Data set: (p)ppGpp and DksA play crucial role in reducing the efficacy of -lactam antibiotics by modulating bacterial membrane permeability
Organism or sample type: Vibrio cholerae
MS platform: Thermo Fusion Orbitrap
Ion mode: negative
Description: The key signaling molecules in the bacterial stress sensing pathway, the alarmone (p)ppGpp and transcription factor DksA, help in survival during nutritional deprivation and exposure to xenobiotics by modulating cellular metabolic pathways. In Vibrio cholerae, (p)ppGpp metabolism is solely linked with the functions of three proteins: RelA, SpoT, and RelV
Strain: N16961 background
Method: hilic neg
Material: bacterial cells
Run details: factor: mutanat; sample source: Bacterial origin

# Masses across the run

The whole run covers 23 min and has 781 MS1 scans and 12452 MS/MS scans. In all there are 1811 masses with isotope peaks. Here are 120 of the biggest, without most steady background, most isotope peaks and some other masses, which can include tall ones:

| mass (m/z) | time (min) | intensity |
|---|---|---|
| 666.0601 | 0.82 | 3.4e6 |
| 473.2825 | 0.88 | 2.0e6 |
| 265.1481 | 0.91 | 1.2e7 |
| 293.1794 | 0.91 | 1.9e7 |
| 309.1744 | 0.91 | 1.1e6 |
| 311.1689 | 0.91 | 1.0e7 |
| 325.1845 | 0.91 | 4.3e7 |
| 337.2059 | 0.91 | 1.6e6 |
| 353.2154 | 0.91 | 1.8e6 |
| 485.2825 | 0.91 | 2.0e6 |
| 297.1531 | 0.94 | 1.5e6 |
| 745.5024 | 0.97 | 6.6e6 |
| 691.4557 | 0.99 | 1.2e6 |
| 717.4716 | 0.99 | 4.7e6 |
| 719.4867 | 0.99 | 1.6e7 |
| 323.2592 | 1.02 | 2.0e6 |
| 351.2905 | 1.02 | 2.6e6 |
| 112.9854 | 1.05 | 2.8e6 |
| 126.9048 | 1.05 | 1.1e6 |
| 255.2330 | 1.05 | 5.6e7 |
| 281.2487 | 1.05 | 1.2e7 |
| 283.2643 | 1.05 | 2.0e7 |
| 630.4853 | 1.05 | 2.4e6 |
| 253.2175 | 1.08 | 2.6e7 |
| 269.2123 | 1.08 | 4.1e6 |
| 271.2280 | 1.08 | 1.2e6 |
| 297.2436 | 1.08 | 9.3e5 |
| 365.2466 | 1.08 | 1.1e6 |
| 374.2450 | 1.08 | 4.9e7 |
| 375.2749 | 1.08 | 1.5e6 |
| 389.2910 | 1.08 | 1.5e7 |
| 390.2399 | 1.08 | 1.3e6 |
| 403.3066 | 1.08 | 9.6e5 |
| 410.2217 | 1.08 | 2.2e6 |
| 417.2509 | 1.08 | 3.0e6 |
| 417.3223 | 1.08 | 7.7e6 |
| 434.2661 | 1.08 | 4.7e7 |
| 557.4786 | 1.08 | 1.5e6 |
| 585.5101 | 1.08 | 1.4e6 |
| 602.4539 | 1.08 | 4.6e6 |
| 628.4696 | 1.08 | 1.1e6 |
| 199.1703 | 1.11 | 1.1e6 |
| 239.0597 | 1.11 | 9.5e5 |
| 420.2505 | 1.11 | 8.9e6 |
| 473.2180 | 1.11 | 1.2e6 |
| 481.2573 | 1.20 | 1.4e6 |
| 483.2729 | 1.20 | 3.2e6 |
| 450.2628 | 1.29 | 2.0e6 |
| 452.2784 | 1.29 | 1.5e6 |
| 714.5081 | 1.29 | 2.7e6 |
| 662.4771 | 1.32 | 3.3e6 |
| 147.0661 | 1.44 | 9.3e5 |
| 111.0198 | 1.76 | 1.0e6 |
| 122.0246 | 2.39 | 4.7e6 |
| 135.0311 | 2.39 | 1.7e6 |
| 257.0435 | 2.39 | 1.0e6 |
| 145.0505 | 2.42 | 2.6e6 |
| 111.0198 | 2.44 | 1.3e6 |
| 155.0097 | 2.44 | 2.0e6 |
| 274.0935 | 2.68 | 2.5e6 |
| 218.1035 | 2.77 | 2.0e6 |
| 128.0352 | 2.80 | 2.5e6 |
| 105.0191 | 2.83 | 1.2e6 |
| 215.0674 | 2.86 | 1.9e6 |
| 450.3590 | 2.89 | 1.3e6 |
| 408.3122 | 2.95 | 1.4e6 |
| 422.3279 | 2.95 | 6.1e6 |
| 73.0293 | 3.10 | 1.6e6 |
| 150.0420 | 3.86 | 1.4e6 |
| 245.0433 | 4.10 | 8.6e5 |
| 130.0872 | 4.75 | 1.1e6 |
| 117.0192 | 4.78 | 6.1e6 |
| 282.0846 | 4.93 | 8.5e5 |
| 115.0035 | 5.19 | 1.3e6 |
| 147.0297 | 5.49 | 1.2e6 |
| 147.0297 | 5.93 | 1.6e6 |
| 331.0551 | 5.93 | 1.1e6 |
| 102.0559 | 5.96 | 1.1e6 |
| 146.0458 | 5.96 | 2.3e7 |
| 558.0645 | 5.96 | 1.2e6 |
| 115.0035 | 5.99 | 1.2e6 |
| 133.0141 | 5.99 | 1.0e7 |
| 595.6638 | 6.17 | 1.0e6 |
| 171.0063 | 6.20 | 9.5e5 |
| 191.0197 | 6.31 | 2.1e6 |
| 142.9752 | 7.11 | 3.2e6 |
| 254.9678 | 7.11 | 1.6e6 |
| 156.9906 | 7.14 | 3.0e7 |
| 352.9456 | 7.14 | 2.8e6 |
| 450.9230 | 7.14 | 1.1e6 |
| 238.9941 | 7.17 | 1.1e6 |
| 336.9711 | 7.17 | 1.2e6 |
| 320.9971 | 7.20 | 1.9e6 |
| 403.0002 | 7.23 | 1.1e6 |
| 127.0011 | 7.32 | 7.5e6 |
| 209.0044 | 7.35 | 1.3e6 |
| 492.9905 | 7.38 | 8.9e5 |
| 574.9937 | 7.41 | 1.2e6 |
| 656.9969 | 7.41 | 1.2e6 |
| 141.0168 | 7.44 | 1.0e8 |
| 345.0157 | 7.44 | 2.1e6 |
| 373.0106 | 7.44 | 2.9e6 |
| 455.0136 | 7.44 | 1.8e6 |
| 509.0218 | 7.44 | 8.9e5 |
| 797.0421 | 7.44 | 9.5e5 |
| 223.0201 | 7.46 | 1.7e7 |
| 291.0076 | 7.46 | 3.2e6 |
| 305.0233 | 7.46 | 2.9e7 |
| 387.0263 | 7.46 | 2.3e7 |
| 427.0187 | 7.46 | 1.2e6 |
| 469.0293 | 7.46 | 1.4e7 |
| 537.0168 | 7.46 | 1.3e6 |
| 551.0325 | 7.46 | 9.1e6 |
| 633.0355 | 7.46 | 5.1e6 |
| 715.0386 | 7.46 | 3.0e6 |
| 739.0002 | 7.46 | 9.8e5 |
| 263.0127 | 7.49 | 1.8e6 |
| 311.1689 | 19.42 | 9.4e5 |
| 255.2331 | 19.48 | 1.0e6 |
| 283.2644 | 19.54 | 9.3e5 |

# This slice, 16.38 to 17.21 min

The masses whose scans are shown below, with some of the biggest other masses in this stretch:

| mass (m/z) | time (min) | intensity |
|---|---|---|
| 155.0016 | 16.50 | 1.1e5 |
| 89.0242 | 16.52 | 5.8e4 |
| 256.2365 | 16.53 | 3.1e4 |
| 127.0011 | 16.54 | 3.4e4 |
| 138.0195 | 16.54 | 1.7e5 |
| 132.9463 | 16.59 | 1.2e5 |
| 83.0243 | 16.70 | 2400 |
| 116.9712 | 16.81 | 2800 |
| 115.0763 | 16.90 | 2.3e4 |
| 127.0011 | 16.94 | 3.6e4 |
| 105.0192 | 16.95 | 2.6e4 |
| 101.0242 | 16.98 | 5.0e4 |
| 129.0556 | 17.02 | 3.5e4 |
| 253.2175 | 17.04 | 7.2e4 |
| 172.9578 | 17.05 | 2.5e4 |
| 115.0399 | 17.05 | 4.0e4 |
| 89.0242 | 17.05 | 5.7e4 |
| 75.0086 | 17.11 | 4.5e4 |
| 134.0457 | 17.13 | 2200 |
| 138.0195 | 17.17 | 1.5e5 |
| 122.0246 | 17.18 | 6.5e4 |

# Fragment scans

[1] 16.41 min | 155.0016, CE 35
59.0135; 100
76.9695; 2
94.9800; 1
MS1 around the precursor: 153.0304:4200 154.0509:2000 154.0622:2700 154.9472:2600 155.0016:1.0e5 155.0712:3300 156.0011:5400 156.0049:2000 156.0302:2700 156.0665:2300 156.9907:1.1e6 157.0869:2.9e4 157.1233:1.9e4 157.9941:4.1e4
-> Tentative composition C3H7O5S-. The call may need more than this one scan.
Candidates for C3H8O5S [M-H]-, with the chance of each:
- LLQ, O=S(=O)(O)CC(O)CO: 0.45
- 2,2-dihydroxypropane-1-sulfonic acid, CC(O)(O)CS(=O)(=O)O: 0.03
- not listed: 0.52
Fragment ions:
- 59.0135 C2H3O2- loss of CH4O3S

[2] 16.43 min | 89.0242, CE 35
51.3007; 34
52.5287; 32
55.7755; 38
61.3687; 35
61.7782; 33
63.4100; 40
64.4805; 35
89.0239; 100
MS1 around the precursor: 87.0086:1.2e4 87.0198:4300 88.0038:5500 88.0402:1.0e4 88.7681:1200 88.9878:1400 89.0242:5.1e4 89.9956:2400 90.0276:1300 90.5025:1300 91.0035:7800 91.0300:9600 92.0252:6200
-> Tentative composition C3H5O3-. A better scan would help confirm this. Some main peaks are unassigned, so the spectrum may be mixed.

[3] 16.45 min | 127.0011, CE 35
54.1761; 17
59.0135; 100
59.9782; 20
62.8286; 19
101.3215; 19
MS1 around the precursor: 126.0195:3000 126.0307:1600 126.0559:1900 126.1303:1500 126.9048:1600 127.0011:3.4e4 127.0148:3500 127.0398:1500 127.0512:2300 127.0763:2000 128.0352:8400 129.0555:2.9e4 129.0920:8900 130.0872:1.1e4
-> Tentative composition C3H4NaO4-. This ion alone may not settle the call.
Fragment ions:
- 59.0135 C2H3O2- loss of CHNaO2

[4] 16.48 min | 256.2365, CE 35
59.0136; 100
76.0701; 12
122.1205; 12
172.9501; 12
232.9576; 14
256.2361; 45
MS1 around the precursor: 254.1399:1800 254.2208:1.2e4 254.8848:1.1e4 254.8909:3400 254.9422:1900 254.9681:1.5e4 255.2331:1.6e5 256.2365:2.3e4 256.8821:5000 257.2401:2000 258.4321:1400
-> Ion C16H31O2-, likely [M-H]- of C16H32O2; structure open. The selected precursor is its M+1 isotope peak.

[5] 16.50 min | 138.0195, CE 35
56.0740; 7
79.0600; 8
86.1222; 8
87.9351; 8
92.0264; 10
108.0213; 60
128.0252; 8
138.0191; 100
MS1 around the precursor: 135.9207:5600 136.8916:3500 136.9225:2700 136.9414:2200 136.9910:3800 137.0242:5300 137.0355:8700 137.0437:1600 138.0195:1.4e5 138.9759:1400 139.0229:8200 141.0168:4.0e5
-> [M-H]- of C6H5NO3; best candidate, uncertain: 4-Nitrophenol, O=[N+]([O-])c1ccc(O)cc1.

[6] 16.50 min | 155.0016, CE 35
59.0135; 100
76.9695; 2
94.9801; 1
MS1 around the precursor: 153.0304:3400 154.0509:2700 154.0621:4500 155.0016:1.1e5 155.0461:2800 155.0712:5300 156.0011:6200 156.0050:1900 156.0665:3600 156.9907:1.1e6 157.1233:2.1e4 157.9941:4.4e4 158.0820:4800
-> Tentative composition C3H7O5S-. The call may need more than this one scan.
Candidates for C3H8O5S [M-H]-, with the chance of each:
- LLQ, O=S(=O)(O)CC(O)CO: 0.45
- 2,2-dihydroxypropane-1-sulfonic acid, CC(O)(O)CS(=O)(=O)O: 0.03
- not listed: 0.52
Fragment ions:
- 59.0135 C2H3O2- loss of CH4O3S

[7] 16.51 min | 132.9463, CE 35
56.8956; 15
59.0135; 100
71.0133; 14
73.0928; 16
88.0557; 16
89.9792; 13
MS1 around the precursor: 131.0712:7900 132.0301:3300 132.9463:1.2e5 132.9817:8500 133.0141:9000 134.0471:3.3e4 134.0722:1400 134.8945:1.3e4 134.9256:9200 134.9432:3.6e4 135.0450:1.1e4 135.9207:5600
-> Not annotated.

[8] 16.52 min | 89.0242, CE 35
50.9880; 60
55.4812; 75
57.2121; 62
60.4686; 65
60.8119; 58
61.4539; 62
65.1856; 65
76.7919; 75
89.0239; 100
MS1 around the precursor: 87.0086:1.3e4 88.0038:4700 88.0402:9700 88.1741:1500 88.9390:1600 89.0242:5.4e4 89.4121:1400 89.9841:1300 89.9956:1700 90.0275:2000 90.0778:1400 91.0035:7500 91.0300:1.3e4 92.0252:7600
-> Composition C3H5O3-; not identified further. A better scan would help confirm this. Some main peaks are unassigned, so the spectrum may be mixed.

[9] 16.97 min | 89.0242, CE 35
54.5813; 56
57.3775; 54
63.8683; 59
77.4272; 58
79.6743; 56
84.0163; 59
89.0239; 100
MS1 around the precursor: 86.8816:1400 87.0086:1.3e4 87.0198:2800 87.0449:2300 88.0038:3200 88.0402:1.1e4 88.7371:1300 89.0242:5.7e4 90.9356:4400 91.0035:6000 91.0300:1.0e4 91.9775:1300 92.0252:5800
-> Composition C3H5O3-; not identified further. Possibly formed in the source. Some main peaks are unassigned, so the spectrum may be mixed.

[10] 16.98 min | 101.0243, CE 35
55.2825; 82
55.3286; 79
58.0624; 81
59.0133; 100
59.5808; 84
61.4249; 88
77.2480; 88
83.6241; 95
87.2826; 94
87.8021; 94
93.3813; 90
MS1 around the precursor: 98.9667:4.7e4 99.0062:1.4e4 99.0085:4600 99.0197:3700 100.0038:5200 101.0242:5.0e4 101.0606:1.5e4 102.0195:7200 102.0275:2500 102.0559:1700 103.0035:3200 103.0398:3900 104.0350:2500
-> Composition C4H5O3-; not identified further. A better scan would help confirm this. Some main peaks are unassigned, so the spectrum may be mixed.

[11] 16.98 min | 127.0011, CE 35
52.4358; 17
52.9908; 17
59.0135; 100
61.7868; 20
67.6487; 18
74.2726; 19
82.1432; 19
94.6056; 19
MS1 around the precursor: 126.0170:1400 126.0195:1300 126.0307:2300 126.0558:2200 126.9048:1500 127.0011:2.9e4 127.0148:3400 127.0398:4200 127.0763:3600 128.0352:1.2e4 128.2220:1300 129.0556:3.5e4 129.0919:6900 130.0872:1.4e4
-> Tentative composition C3H4NaO4-. This ion alone may not settle the call. Some main peaks are unassigned, so the spectrum may be mixed.

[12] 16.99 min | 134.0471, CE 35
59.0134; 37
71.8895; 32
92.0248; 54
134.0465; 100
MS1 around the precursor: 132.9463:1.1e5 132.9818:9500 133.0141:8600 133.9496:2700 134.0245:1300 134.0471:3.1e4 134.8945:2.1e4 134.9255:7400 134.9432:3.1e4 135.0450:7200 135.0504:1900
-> Tentative composition C5H4N5-. A better scan would help confirm this.

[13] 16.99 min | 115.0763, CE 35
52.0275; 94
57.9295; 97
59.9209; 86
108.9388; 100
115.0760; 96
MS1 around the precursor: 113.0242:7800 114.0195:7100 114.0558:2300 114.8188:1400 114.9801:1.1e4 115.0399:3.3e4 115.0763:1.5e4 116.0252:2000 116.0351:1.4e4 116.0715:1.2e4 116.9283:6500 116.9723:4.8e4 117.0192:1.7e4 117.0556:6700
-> Tentative composition C6H11O2-. A better scan would help confirm this. Some main peaks are unassigned, so the spectrum may be mixed. The spectrum may be mixed.

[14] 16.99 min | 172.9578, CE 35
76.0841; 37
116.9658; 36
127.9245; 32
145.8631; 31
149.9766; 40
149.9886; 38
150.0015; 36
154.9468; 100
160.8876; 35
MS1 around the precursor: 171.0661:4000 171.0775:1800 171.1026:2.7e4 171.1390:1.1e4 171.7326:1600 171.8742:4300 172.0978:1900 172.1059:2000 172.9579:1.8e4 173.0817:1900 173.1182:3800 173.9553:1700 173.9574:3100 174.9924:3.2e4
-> Likely inorganic or metal-containing ion.

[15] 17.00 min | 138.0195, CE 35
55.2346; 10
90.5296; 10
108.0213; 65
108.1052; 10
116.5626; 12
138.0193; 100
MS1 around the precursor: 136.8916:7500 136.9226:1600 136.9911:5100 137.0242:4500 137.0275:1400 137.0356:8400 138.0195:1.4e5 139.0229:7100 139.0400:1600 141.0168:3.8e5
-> Composition C6H4NO3-; not identified further. A better scan would help confirm this.

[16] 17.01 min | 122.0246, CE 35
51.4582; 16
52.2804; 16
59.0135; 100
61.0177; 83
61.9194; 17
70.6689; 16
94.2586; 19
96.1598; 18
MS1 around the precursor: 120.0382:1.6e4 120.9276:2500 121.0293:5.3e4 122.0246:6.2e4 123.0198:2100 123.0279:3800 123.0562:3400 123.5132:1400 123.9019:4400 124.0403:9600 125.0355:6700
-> Composition C6H4NO2-; not identified further. A better scan would help confirm this.

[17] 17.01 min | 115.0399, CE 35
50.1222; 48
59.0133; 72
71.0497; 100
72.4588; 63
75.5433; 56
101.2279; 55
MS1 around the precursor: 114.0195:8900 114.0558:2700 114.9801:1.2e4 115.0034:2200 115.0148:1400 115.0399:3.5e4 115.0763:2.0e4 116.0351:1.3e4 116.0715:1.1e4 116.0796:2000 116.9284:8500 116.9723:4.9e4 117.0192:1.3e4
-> Ion C5H7O3-, likely [M-H]- of C5H8O3; structure open. Some main peaks are unassigned, so the spectrum may be mixed. The spectrum may be mixed.

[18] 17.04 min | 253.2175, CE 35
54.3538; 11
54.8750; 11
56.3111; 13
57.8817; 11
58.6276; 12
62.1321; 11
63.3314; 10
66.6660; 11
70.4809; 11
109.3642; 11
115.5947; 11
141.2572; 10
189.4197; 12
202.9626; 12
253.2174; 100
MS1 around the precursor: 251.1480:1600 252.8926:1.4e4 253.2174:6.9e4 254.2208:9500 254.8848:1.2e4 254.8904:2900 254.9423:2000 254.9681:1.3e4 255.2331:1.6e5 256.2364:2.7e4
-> Tentative composition C16H29O2-. A better scan would help confirm this. Some main peaks are unassigned, so the spectrum may be mixed.

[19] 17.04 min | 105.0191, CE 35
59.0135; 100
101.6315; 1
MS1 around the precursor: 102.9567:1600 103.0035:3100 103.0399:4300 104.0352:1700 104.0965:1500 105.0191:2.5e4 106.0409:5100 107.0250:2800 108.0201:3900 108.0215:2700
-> Composition C3H5O4-; not identified further. A better scan would help confirm this.
Fragment ions:
- 59.0135 C2H3O2- loss of CH2O2

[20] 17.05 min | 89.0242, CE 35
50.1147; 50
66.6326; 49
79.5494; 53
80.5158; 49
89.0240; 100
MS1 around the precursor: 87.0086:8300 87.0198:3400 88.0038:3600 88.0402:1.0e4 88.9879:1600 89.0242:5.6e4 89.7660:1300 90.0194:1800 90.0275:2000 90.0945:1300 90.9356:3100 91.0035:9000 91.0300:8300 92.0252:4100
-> Composition C3H5O3-; not identified further. Possibly formed in the source. Some main peaks are unassigned, so the spectrum may be mixed.

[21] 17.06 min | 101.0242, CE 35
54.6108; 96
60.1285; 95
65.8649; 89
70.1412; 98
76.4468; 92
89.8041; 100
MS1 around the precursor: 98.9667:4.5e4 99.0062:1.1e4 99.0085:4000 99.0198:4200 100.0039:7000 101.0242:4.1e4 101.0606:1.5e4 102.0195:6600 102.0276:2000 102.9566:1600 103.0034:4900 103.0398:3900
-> Tentative composition C4H5O3-. A better scan would help confirm this. Some main peaks are unassigned, so the spectrum may be mixed.

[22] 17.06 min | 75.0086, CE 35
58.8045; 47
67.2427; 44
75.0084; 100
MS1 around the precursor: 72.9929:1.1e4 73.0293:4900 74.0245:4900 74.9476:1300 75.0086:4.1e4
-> Tentative composition C2H3O3-. Possibly formed in the source.

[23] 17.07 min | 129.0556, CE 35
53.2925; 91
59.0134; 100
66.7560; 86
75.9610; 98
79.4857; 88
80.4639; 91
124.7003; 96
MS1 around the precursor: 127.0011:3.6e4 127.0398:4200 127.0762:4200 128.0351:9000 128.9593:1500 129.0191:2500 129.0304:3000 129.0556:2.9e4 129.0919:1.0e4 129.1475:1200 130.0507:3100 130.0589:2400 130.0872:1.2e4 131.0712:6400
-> Tentative composition C6H9O3-. A better scan would help confirm this. Some main peaks are unassigned, so the spectrum may be mixed.

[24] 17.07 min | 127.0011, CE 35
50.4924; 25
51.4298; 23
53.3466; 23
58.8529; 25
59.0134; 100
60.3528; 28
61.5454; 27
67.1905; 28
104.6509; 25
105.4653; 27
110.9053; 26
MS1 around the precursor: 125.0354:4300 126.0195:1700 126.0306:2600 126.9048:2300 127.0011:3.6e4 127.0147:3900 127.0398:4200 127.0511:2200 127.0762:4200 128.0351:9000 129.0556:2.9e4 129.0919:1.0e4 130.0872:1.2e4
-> Tentative composition C3H4NaO4-. This ion alone may not settle the call. Some main peaks are unassigned, so the spectrum may be mixed.

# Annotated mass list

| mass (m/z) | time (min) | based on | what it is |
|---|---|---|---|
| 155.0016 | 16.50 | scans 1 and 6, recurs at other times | tentatively C3H7O5S- (perhaps background, or a peak's tail) |
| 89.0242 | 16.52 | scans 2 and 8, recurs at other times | tentatively C3H5O3- (the spectrum may be mixed) (perhaps background, or a peak's tail) |
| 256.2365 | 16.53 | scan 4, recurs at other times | perhaps an isotope peak of C16H31O2- (perhaps background, or a peak's tail) |
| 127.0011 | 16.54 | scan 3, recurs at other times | tentatively C3H4NaO4- (perhaps background, or a peak's tail) |
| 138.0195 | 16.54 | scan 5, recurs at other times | tentatively 4-Nitrophenol, C6H5NO3 [M-H]-, usually a lab contaminant (perhaps background, or a peak's tail) |
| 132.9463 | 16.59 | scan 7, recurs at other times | unlabelled (perhaps background, or a peak's tail) |
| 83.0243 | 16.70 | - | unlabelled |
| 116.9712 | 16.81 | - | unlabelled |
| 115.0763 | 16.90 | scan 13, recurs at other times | tentatively C6H11O2- (the spectrum may be mixed) (perhaps background, or a peak's tail) |
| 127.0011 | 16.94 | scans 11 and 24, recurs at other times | tentatively C3H4NaO4- (the spectrum may be mixed) (perhaps background, or a peak's tail) |
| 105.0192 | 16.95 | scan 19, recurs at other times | probably C3H5O4- (perhaps background, or a peak's tail) |
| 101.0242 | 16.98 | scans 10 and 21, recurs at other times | probably C4H5O3- (the spectrum may be mixed) (perhaps background, or a peak's tail) |
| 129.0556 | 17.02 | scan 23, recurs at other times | tentatively C6H9O3- (the spectrum may be mixed) (perhaps background, or a peak's tail) |
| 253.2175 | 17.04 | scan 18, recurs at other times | tentatively C16H29O2- (the spectrum may be mixed) (perhaps background, or a peak's tail) |
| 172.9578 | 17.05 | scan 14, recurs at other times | probably an inorganic or metal-containing ion (perhaps background, or a peak's tail) |
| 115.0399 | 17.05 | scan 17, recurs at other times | probably C5H8O3 [M-H]- (the spectrum may be mixed) (perhaps background, or a peak's tail) |
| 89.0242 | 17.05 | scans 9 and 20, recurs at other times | probably C3H5O3- (the spectrum may be mixed) (perhaps background, or a peak's tail) |
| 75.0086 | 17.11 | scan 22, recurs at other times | tentatively C2H3O3- (perhaps background, or a peak's tail) |
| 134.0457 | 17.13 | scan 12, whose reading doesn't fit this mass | unlabelled |
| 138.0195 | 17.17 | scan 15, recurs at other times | probably C6H4NO3- (perhaps background, or a peak's tail) |
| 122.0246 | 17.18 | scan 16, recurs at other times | probably C6H4NO2- (perhaps background, or a peak's tail) |